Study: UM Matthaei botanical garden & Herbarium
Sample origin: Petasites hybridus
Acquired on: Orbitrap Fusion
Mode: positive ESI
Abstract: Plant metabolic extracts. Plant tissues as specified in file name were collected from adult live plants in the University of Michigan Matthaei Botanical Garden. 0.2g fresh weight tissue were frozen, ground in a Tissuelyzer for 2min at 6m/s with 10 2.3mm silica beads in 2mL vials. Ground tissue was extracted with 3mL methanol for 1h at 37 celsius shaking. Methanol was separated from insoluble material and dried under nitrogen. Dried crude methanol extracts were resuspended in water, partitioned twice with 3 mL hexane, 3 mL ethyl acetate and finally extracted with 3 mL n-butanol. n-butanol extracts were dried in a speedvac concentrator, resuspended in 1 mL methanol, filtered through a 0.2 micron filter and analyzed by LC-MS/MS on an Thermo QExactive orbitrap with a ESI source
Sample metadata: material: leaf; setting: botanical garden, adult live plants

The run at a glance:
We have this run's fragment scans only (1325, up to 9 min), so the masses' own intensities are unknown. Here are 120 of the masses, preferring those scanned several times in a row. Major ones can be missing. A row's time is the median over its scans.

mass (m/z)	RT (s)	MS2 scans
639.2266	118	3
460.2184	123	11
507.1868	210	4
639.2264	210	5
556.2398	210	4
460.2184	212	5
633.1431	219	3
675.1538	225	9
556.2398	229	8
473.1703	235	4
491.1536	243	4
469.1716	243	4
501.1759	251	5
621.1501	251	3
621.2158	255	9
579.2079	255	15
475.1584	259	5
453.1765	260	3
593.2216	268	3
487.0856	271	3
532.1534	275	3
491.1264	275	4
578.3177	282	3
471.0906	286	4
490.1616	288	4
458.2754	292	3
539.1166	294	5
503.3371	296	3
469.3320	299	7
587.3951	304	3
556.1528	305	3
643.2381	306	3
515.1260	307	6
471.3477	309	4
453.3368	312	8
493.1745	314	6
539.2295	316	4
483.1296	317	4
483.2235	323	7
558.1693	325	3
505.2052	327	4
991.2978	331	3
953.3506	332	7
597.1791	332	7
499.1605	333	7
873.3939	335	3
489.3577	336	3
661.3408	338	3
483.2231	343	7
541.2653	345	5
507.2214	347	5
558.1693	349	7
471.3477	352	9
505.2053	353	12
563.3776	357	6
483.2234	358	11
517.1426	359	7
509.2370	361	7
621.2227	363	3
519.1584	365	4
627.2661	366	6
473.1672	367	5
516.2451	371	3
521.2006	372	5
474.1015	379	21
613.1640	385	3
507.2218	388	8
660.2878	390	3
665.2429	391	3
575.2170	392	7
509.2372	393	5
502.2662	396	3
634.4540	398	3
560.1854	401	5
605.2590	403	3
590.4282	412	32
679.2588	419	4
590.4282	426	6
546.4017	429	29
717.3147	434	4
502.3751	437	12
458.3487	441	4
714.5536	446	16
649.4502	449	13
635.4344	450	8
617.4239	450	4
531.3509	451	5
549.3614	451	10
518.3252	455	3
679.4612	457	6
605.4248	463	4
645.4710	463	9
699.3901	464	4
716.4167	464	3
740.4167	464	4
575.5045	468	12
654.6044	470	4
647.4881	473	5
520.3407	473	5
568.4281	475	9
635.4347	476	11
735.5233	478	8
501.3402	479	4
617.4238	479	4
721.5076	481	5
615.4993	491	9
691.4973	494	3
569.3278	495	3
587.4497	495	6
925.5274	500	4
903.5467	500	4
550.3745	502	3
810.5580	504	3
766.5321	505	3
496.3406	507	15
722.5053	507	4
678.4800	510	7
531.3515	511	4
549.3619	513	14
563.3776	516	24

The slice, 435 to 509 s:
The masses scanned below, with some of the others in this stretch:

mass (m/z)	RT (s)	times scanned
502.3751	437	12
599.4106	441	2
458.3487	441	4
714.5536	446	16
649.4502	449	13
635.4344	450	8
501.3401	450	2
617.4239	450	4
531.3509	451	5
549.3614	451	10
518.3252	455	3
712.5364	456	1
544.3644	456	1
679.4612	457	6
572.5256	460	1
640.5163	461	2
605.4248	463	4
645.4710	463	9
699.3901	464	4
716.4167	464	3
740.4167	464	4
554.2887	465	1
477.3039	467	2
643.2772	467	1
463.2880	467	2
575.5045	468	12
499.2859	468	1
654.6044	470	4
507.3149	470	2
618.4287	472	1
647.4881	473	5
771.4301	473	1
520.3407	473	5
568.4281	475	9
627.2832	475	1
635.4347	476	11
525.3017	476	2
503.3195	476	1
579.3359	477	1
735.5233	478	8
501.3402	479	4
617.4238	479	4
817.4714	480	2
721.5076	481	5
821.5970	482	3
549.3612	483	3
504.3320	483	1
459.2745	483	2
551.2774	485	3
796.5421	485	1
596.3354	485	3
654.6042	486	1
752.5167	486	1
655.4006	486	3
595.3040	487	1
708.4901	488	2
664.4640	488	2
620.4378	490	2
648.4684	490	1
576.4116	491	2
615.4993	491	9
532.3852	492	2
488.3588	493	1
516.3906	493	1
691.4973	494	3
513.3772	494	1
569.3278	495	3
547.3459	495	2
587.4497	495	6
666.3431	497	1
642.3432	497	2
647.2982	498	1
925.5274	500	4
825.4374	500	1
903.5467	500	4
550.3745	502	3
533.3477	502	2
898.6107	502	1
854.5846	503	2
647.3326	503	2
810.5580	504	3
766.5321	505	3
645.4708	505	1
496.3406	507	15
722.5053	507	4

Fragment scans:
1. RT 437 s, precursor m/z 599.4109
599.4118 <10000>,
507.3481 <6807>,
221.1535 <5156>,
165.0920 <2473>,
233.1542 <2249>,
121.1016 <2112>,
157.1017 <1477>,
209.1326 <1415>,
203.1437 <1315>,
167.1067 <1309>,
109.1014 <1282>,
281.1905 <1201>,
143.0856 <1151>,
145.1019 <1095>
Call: Ion formula C40H55O4+; adduct and structure open. Class: Prenol lipids.
Annotated peaks: 109.1014 C8H13+; 121.1016 C9H13+; 143.0856 C11H11+; 145.1019 C11H13+; 157.1017 C12H13+; 165.0920 C10H13O2+; 167.1067 C10H15O2+; 203.1437 C14H19O+; 209.1326 C16H17+; 221.1535 C14H21O2+; 233.1542 C15H21O2+; 281.1905 C20H25O+; 507.3481 C33H47O4+; 599.4118 precursor

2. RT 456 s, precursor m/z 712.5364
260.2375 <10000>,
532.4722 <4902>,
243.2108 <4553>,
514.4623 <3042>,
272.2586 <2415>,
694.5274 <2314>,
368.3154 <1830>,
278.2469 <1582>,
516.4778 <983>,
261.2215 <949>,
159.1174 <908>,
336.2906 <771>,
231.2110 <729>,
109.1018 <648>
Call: A weak lead: HexCer 34:3;O3, C40H73NO9, [M+H]+.
Annotated peaks: 109.1018 C8H13+; 159.1174 C12H15+; 231.2110 C17H27+; 243.2108 C18H27+; 260.2375 C18H30N+; 261.2215 C18H29O+; 272.2586 C16H34NO2+; 336.2906 C21H38NO2+; 368.3154 C22H42NO3+; 514.4623 C34H60NO2+; 516.4778 C34H62NO2+; 532.4722 C34H62NO3+; 694.5274 C40H72NO8+

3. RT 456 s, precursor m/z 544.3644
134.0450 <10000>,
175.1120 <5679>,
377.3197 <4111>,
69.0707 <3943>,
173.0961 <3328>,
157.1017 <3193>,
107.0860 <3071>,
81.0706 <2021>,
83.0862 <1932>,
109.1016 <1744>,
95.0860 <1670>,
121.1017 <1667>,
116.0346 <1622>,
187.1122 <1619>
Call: Ion C32H50NO6+, likely [M+H]+ of C32H49NO6; structure open.
Annotated peaks: 69.0707 C5H9+; 81.0706 C6H9+; 83.0862 C6H11+; 95.0860 C7H11+; 107.0860 C8H11+; 109.1016 C8H13+; 116.0346 C4H6NO3+; 121.1017 C9H13+; 134.0450 C4H8NO4+; 157.1017 C12H13+; 173.0961 C12H13O+; 175.1120 C12H15O+; 187.1122 C13H15O+; 377.3197 C28H41+

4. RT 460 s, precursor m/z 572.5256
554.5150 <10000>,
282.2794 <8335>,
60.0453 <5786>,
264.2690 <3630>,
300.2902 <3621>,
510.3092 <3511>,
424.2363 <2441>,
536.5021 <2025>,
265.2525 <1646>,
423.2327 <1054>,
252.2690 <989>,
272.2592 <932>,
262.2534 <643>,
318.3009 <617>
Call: Ion C34H70NO5+, likely [M+H]+ of C34H69NO5; structure open. Class: Sphingolipids.
Annotated peaks: 60.0453 C2H6NO+; 252.2690 C17H34N+; 262.2534 C18H32N+; 264.2690 C18H34N+; 265.2525 C18H33O+; 272.2592 C16H34NO2+; 282.2794 C18H36NO+; 300.2902 C18H38NO2+; 318.3009 C18H40NO3+; 554.5150 C34H68NO4+

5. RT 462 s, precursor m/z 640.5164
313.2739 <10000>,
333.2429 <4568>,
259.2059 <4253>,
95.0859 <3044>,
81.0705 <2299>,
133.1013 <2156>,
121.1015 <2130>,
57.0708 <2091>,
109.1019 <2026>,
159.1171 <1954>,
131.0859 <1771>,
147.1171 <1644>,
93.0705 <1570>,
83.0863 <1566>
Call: Tentative composition C37H70NO7+.
Annotated peaks: 57.0708 C4H9+; 81.0705 C6H9+; 83.0863 C6H11+; 93.0705 C7H9+; 95.0859 C7H11+; 109.1019 C8H13+; 121.1015 C9H13+; 131.0859 C10H11+; 133.1013 C10H13+; 147.1171 C11H15+; 159.1171 C12H15+; 259.2059 C18H27O+; 313.2739 C19H37O3+; 333.2429 C21H33O3+

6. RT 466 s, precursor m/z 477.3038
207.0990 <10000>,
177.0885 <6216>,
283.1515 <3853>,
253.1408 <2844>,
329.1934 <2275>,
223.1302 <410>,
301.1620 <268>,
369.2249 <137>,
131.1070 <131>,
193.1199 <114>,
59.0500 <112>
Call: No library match. Formula: undetermined.

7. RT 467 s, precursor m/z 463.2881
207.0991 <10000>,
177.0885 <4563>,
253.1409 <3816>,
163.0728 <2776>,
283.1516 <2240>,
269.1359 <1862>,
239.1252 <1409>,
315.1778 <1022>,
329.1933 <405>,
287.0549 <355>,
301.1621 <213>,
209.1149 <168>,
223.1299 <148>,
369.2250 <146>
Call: Tentative composition C19H39N6O7+.
Annotated peaks: 163.0728 C6H7N6+; 177.0885 C7H9N6+; 207.0991 C8H11N6O+; 269.1359 C9H21N2O7+; 283.1516 C10H23N2O7+; 315.1778 C12H23N6O4+; 329.1933 C13H25N6O4+

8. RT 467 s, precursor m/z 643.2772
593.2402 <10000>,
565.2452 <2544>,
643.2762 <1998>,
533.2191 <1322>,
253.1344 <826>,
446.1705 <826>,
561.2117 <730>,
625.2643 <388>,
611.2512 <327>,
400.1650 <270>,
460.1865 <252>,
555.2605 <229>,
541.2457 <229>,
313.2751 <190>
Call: Ion C35H39N4O8+, likely [M+H]+ of C35H38N4O8; structure open. Class: Tetrapyrroles and derivatives.
Annotated peaks: 253.1344 C16H17N2O+; 446.1705 C25H24N3O5+; 565.2452 C33H33N4O5+; 593.2402 C34H33N4O6+; 643.2762 precursor

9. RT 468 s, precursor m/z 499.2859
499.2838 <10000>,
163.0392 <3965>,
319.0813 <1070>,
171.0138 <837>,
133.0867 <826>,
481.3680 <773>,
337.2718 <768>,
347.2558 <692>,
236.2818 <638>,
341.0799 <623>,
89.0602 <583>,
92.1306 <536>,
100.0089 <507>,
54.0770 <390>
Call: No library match. Formula: undetermined. By mass alone: 133.0867 C6H13O3+, 89.0602 C4H9O2+. Often a marker: 133.0867 (polyethylene glycol unit); isomers are possible.

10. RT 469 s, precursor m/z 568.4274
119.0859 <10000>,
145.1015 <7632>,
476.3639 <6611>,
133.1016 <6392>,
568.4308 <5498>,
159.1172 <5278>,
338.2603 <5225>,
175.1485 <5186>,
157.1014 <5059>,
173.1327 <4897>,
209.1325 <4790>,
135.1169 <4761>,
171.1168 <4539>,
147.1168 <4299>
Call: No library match. Formula candidates: C38H54N3O+, score 0.32. By mass alone: 173.1327 C13H17+, 171.1168 C13H15+, 159.1172 C12H15+, 157.1014 C12H13+, 147.1168 C11H15+, 145.1015 C11H13+, 135.1169 C10H15+, 133.1016 C10H13+, 119.0859 C9H11+.

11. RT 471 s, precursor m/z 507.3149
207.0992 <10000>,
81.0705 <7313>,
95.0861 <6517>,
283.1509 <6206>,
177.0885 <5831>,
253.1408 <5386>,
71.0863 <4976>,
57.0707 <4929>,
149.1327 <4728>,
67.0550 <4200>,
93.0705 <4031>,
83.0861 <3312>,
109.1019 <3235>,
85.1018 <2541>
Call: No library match. Formula candidates: C23H48NaO10+, score 0.23. By mass alone: 149.1327 C11H17+, 109.1019 C8H13+, 95.0861 C7H11+, 93.0705 C7H9+, 85.1018 C6H13+, 83.0861 C6H11+, 81.0705 C6H9+, 71.0863 C5H11+, 67.0550 C5H7+.

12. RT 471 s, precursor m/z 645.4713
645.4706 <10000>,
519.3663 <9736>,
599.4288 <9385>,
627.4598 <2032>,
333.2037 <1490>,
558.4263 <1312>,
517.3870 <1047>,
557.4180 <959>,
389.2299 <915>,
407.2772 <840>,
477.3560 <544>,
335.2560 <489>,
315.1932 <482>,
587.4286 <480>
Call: Ion C37H66NaO7+, likely [M+Na]+ of C37H66O7; structure open.
Annotated peaks: 315.1932 C18H28NaO3+; 333.2037 C18H30NaO4+; 335.2560 C19H36NaO3+; 389.2299 C21H34NaO5+; 407.2772 C22H40NaO5+; 477.3560 C27H50NaO5+; 517.3870 C30H54NaO5+; 519.3663 C29H52NaO6+; 557.4180 C33H58NaO5+; 558.4263 C33H59NaO5+•; 587.4286 C34H60NaO6+; 599.4288 C35H60NaO6+; 627.4598 C37H64NaO6+; 645.4706 precursor

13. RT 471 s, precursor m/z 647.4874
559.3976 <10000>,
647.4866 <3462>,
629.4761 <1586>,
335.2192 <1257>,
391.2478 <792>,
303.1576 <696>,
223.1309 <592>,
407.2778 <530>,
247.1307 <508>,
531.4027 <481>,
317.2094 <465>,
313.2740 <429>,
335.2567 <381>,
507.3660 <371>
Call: Ion C37H68NaO7+, likely [M+Na]+ of C37H68O7; structure open.
Annotated peaks: 223.1309 C11H20NaO3+; 247.1307 C13H20NaO3+; 303.1576 C16H24NaO4+; 313.2740 C19H37O3+; 317.2094 C18H30NaO3+; 335.2192 C18H32NaO4+; 391.2478 C21H36NaO5+; 407.2778 C22H40NaO5+; 531.4027 C31H56NaO5+; 559.3976 C32H56NaO6+; 629.4761 C37H66NaO6+; 647.4866 precursor

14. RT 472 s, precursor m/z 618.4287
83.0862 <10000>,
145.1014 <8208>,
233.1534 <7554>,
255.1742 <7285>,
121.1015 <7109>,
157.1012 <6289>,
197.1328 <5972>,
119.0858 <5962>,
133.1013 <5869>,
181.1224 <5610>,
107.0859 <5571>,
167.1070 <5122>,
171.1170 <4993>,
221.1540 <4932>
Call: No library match. Formula candidates: C36H61NO5P+, score 0.26. By mass alone: 171.1170 C13H15+, 157.1012 C12H13+, 145.1014 C11H13+, 133.1013 C10H13+, 121.1015 C9H13+, 119.0858 C9H11+, 107.0859 C8H11+, 83.0862 C6H11+.

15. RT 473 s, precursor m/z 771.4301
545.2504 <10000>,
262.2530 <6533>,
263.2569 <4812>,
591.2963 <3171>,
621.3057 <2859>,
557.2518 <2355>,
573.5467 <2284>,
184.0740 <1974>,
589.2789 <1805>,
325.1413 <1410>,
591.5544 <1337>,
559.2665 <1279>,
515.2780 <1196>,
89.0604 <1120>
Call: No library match. Formula: undetermined. By mass alone: 89.0604 C4H9O2+.

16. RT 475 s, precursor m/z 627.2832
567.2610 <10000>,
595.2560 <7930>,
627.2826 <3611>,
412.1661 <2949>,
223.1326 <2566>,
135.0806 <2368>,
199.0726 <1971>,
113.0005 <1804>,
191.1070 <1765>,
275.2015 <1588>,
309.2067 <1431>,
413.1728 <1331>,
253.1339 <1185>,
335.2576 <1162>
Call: Ion C35H39N4O7+, likely [M+H]+ of C35H38N4O7; structure open. Class: Tetrapyrroles and derivatives.
Annotated peaks: 135.0806 C9H11O+; 191.1070 C12H15O2+; 199.0726 C8H11N2O4+; 223.1326 C13H19O3+; 253.1339 C16H17N2O+; 275.2015 C18H27O2+; 309.2067 C18H29O4+; 412.1661 C25H22N3O3+; 413.1728 C22H25N2O6+; 567.2610 C33H35N4O5+; 595.2560 C34H35N4O6+; 627.2826 precursor

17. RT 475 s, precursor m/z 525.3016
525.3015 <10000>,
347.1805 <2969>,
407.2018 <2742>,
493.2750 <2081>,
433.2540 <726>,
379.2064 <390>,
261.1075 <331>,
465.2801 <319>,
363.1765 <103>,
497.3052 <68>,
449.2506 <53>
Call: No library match. Formula candidates: C35H41O4+, score 0.35. Neutral losses: CH4O to 493.2750, C2H4O2 to 465.2801.

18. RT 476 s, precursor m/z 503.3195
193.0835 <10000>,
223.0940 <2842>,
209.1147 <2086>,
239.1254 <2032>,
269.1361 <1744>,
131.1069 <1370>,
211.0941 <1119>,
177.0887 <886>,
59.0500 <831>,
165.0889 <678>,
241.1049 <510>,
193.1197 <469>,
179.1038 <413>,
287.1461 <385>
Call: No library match. Formula: undetermined. By mass alone: 131.1069 C7H15O2+.

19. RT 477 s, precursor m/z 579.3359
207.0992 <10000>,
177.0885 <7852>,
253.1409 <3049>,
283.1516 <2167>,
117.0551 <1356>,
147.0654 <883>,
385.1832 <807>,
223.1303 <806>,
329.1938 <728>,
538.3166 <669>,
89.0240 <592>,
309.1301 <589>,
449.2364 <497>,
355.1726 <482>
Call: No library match. Formula: undetermined. By mass alone: 147.0654 C6H11O4+, 117.0551 C5H9O3+, 89.0240 C3H5O3+.

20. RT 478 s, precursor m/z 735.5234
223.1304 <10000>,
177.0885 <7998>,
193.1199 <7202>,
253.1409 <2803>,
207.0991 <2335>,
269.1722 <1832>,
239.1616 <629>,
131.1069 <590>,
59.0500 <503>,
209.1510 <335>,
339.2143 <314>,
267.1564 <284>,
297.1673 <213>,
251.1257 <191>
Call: Tentative composition C37H76NaO12+. Another ion of the same compound would help confirm this.
Annotated peaks: 59.0500 C3H7O+; 131.1069 C7H15O2+; 239.1616 C12H24NaO3+; 269.1722 C13H26NaO4+

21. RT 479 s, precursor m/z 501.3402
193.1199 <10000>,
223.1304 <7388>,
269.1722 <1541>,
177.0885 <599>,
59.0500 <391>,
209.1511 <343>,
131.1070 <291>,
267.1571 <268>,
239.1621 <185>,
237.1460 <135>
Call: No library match. Formula candidates: C25H50NaO8+, score 0.27.

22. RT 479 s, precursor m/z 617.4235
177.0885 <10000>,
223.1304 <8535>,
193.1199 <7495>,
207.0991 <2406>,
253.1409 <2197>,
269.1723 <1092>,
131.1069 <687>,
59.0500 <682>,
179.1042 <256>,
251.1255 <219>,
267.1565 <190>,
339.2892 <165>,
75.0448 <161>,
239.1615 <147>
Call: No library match. Formula: undetermined. By mass alone: 131.1069 C7H15O2+.

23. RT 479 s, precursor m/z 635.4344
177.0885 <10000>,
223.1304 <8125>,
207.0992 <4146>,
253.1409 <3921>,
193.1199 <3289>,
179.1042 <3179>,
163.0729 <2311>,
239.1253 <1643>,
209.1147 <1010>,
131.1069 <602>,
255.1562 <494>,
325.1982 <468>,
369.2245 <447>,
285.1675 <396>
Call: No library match. Formula: undetermined. By mass alone: 131.1069 C7H15O2+.

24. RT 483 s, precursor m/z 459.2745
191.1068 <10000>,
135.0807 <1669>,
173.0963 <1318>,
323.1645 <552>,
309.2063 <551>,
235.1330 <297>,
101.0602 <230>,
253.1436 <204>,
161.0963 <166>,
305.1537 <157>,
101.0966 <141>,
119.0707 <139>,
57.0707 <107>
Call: Ion formula C27H39O6+; adduct and structure open. Class: Benzene and substituted derivatives.
Annotated peaks: 135.0807 C9H11O+; 173.0963 C12H13O+; 191.1068 C12H15O2+; 309.2063 C18H29O4+

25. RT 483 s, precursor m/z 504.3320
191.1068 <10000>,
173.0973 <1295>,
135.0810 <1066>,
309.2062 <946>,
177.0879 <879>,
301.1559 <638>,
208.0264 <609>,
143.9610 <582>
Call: Ion C29H46NO6+, likely [M+NH4]+ of C29H42O6; structure open. Class: Benzene and substituted derivatives.
Annotated peaks: 135.0810 C9H11O+; 173.0973 C12H13O+; 191.1068 C12H15O2+; 309.2062 C18H29O4+

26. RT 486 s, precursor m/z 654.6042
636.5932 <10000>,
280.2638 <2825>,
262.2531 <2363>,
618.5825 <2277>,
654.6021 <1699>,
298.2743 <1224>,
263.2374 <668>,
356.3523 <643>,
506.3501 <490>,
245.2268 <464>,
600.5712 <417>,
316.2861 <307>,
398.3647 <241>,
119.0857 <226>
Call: A weak lead: Cer 40:1;O4, C40H79NO5, [M+H]+.
Annotated peaks: 245.2268 C18H29+; 262.2531 C18H32N+; 263.2374 C18H31O+; 280.2638 C18H34NO+; 298.2743 C18H36NO2+; 356.3523 C22H46NO2+; 600.5712 C40H74NO2+; 618.5825 C40H76NO3+; 636.5932 C40H78NO4+; 654.6021 precursor

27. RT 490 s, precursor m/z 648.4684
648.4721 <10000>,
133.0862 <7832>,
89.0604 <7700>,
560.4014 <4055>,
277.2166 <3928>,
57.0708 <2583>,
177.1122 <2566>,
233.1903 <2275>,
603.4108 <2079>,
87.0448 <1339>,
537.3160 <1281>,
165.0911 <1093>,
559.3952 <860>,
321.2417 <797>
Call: Ion C34H66NO10+, likely [M+NH4]+ of C34H62O10; structure open. Class: Benzene and substituted derivatives.
Annotated peaks: 57.0708 C4H9+; 87.0448 C4H7O2+; 165.0911 C10H13O2+; 233.1903 C16H25O+; 277.2166 C18H29O2+; 603.4108 C32H59O10+; 648.4721 precursor
Chance of each structure for C34H62O10 [M+NH4]+: CCOCCOCCOCCOCCOCCOCCOCCOCCOCCOc1ccc(C(C)(C)CC(C)(C)C)cc1 (in silico), p=19%; something else, p=81%

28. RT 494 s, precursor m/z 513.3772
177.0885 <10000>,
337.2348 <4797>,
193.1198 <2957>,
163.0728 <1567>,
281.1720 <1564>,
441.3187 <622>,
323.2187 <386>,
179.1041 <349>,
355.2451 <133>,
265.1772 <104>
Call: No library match. Formula candidates: C27H54NaO7+, score 0.49.

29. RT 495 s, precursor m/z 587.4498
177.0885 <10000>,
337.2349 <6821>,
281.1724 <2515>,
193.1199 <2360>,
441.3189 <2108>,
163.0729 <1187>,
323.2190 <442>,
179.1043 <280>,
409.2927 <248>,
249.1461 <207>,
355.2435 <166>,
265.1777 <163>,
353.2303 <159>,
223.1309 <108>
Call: Ion C29H59N6O6+, likely [M+H]+ of C29H58N6O6; structure open.
Annotated peaks: 163.0729 C6H7N6+; 177.0885 C7H9N6+; 193.1199 C8H13N6+; 281.1724 C12H21N6O2+; 323.2190 C14H31N2O6+; 337.2349 C15H33N2O6+; 441.3189 C21H41N6O4+

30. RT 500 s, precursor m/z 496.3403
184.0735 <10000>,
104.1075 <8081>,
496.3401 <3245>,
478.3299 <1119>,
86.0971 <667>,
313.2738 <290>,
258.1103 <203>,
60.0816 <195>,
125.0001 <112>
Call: Level 3: LPC 16:0 | C24H50NO7P | [M+H]+.
Annotated peaks: 86.0971 C5H12N+; 104.1075 C5H14NO+; 184.0735 C5H15NO4P+; 478.3299 C24H49NO6P+; 496.3401 precursor

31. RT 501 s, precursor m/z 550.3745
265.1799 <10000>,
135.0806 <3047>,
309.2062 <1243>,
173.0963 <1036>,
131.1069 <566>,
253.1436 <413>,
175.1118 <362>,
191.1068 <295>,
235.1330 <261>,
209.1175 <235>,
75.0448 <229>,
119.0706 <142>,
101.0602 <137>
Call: Ion formula C31H52NO7+; adduct and structure open. Class: Benzene and substituted derivatives.
Annotated peaks: 131.1069 C7H15O2+; 135.0806 C9H11O+; 173.0963 C12H13O+; 253.1436 C14H21O4+; 265.1799 C16H25O3+; 309.2062 C18H29O4+

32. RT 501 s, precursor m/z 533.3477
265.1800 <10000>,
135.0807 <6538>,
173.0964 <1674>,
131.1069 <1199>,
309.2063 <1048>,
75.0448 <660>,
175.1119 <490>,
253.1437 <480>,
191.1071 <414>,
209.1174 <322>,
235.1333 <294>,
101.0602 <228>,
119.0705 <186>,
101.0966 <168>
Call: [M+H]+ of C31H48O7, probably CCCCOCCOCC(O)COc1ccc(C(C)(C)c2ccc(OCC(O)COCCCC)cc2)cc1. Class: Benzene and substituted derivatives.
Annotated peaks: 75.0448 C3H7O2+; 131.1069 C7H15O2+; 135.0807 C9H11O+; 173.0964 C12H13O+; 175.1119 C12H15O+; 191.1071 C12H15O2+; 253.1437 C14H21O4+; 265.1800 C16H25O3+ (piece *C(C)(C)c1ccc(OCC(O)COCCCC)cc1); 309.2063 C18H29O4+ (piece *C(C)(C)c1ccc(OCC(O)COCCOCCCC)cc1)
Chance of each structure for C31H48O7 [M+H]+: CCCCOCCOCC(O)COc1ccc(C(C)(C)c2ccc(OCC(O)COCCCC)cc2)cc1, p=74%; something else, p=26%

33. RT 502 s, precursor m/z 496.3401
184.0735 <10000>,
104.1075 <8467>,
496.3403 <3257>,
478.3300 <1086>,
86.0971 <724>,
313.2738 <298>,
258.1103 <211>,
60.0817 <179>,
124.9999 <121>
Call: [M+H]+ of LPC 16:0, C24H50NO7P (rule-based lipid annotation).
Annotated peaks: 86.0971 C5H12N+; 104.1075 C5H14NO+; 184.0735 C5H15NO4P+; 478.3300 C24H49NO6P+; 496.3403 precursor

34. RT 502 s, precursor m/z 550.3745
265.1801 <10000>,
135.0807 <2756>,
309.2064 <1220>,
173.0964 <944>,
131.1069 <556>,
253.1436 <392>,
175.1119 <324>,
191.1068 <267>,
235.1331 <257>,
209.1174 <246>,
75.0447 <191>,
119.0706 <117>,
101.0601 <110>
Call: Comes out with scan 32, and together they fit one molecule, C31H48O7, as [M+H]+ there and [M+NH4]+ here. That would make the ion C31H52NO7+.
Annotated peaks: 131.1069 C7H15O2+; 135.0807 C9H11O+; 173.0964 C12H13O+; 265.1801 C16H25O3+; 309.2064 C18H29O4+

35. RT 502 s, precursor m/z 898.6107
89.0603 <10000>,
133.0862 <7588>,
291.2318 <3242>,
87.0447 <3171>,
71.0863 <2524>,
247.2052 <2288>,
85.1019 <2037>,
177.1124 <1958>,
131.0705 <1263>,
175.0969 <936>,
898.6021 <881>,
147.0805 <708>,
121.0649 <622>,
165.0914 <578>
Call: Tentatively CCCCCCCCCc1ccc(OCCOCCOCCOCCOCCOCCOCCOCCOCCOCCOCCOCCOCCOCCOCCO)cc1 or a related isomer (C45H84O16, [M+NH4]+).
Annotated peaks: 71.0863 C5H11+; 85.1019 C6H13+; 87.0447 C4H7O2+; 89.0603 C4H9O2+; 121.0649 C8H9O+; 131.0705 C6H11O3+; 133.0862 C6H13O3+; 147.0805 C10H11O+; 165.0914 C10H13O2+; 175.0969 C8H15O4+; 177.1124 C8H17O4+; 247.2052 C17H27O+; 291.2318 C19H31O2+; 898.6021 precursor
Chance of each structure for C45H84O16 [M+NH4]+: CCCCCCCCCc1ccc(OCCOCCOCCOCCOCCOCCOCCOCCOCCOCCOCCOCCOCCOCCOCCO)cc1, p=39%; CCC(C)CCC(CC)c1ccc(OCCOCCOCCOCCOCCOCCOCCOCCOCCOCCOCCOCCOCCOCCOCCO)cc1, p=4%; something else, p=57%

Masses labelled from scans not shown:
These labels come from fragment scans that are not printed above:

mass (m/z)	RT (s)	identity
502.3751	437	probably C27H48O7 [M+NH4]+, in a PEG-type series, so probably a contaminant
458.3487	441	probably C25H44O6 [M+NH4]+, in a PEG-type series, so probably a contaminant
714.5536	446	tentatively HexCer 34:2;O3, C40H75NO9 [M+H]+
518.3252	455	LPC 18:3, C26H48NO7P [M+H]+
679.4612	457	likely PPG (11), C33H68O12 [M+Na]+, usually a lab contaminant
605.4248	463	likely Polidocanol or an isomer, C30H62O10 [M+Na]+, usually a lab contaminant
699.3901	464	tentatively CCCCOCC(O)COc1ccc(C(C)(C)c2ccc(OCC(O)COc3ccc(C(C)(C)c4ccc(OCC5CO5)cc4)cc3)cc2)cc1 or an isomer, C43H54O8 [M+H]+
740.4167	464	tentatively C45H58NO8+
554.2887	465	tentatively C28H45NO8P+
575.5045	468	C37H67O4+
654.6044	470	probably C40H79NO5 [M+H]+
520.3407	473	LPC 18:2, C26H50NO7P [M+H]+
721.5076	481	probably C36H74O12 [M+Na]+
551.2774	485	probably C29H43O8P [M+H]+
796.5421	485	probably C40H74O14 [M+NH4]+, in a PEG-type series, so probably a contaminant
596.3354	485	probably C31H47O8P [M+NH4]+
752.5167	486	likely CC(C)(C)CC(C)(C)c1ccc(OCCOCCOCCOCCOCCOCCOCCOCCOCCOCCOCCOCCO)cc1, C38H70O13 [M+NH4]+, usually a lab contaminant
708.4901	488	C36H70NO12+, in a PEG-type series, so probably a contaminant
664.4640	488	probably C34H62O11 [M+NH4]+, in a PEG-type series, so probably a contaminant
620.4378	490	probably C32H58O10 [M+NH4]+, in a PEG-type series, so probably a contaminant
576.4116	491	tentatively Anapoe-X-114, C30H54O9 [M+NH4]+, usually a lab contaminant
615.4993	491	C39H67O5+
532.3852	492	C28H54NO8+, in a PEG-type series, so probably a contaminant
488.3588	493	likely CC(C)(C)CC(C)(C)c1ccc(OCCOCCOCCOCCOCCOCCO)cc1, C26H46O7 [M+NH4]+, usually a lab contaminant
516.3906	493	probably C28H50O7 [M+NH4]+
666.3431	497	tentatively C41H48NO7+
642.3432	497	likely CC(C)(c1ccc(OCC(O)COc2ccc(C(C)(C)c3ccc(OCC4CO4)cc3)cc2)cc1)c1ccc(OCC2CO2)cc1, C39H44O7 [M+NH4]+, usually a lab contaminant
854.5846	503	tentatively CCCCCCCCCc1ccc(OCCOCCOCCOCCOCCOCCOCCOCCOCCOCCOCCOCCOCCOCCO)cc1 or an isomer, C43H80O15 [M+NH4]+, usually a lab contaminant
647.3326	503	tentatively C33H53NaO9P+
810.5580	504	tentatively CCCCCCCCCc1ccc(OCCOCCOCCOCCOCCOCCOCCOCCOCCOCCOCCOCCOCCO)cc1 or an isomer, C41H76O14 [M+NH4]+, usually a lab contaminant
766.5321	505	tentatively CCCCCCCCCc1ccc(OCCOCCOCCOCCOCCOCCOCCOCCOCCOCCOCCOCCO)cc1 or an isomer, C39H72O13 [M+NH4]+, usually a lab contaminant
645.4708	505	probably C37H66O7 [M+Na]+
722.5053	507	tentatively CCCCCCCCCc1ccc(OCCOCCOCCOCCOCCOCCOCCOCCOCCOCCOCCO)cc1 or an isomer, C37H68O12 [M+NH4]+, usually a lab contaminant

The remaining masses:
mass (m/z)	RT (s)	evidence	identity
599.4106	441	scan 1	C40H55O4+
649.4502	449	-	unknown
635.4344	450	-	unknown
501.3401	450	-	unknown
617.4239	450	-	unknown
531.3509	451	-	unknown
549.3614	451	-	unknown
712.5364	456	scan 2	tentatively HexCer 34:3;O3, C40H73NO9 [M+H]+
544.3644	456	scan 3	probably C32H49NO6 [M+H]+
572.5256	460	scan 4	probably C34H69NO5 [M+H]+
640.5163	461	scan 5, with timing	probably [M+NH4]+ of the molecule that gives 645.4710 (C37H66O7)
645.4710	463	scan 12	probably C37H66O7 [M+Na]+
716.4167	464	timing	probably [M+NH4]+ of the molecule that gives 699.3901 (C43H54O8)
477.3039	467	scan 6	unknown
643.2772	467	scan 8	probably C35H38N4O8 [M+H]+
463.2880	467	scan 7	tentatively C19H39N6O7+
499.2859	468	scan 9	unknown
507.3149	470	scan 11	unknown
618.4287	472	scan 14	unknown
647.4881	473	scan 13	probably C37H68O7 [M+Na]+
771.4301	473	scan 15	unknown
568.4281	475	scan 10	unknown
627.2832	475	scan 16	probably C35H38N4O7 [M+H]+
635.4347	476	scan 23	unknown
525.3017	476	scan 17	unknown
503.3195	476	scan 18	unknown
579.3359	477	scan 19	unknown
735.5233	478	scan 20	tentatively C37H76NaO12+
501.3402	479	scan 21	unknown
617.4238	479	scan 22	unknown
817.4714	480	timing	probably [M+K]+ of the molecule that gives 796.5421 (C40H74O14), in a PEG-type series, so probably a contaminant
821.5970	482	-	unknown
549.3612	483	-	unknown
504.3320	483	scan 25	probably C29H42O6 [M+NH4]+
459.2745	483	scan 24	C27H39O6+
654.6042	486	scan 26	tentatively Cer 40:1;O4, C40H79NO5 [M+H]+
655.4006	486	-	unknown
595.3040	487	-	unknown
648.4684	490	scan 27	probably C34H62O10 [M+NH4]+
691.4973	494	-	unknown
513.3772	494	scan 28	unknown
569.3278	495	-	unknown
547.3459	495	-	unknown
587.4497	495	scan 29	probably C29H58N6O6 [M+H]+
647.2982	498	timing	probably [M+Na]+ of the molecule that gives 642.3432 (C39H44O7), usually a lab contaminant
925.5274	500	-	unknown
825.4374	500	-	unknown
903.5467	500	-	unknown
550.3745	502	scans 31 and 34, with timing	probably [M+NH4]+ of the molecule that gives 533.3477 (C31H48O7), usually a lab contaminant
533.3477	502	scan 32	likely CCCCOCCOCC(O)COc1ccc(C(C)(C)c2ccc(OCC(O)COCCCC)cc2)cc1, C31H48O7 [M+H]+, usually a lab contaminant
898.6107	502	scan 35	tentatively CCCCCCCCCc1ccc(OCCOCCOCCOCCOCCOCCOCCOCCOCCOCCOCCOCCOCCOCCOCCO)cc1 or an isomer, C45H84O16 [M+NH4]+, usually a lab contaminant
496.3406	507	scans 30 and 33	LPC 16:0, C24H50NO7P [M+H]+

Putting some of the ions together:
- At 463 s, 2 masses probably come from one molecule, C37H66O7: 645.4710 [M+Na]+ and 640.5163 [M+NH4]+.
- At 464 s, 2 masses probably come from one molecule, tentatively CCCCOCC(O)COc1ccc(C(C)(C)c2ccc(OCC(O)COc3ccc(C(C)(C)c4ccc(OCC5CO5)cc4)cc3)cc2)cc1 or an isomer (C43H54O8): 699.3901 [M+H]+ and 716.4167 [M+NH4]+.
- At 485 s, 2 masses probably come from one molecule, C40H74O14, in a PEG-type series, so probably a contaminant: 796.5421 [M+NH4]+ and 817.4714 [M+K]+.
- At 497 s, 2 masses probably come from one molecule, likely CC(C)(c1ccc(OCC(O)COc2ccc(C(C)(C)c3ccc(OCC4CO4)cc3)cc2)cc1)c1ccc(OCC2CO2)cc1 (C39H44O7), usually a lab contaminant: 642.3432 [M+NH4]+ and 647.2982 [M+Na]+.
- At 502 s, 2 masses probably come from one molecule, likely CCCCOCCOCC(O)COc1ccc(C(C)(C)c2ccc(OCC(O)COCCCC)cc2)cc1 (C31H48O7), usually a lab contaminant: 533.3477 [M+H]+ and 550.3745 [M+NH4]+.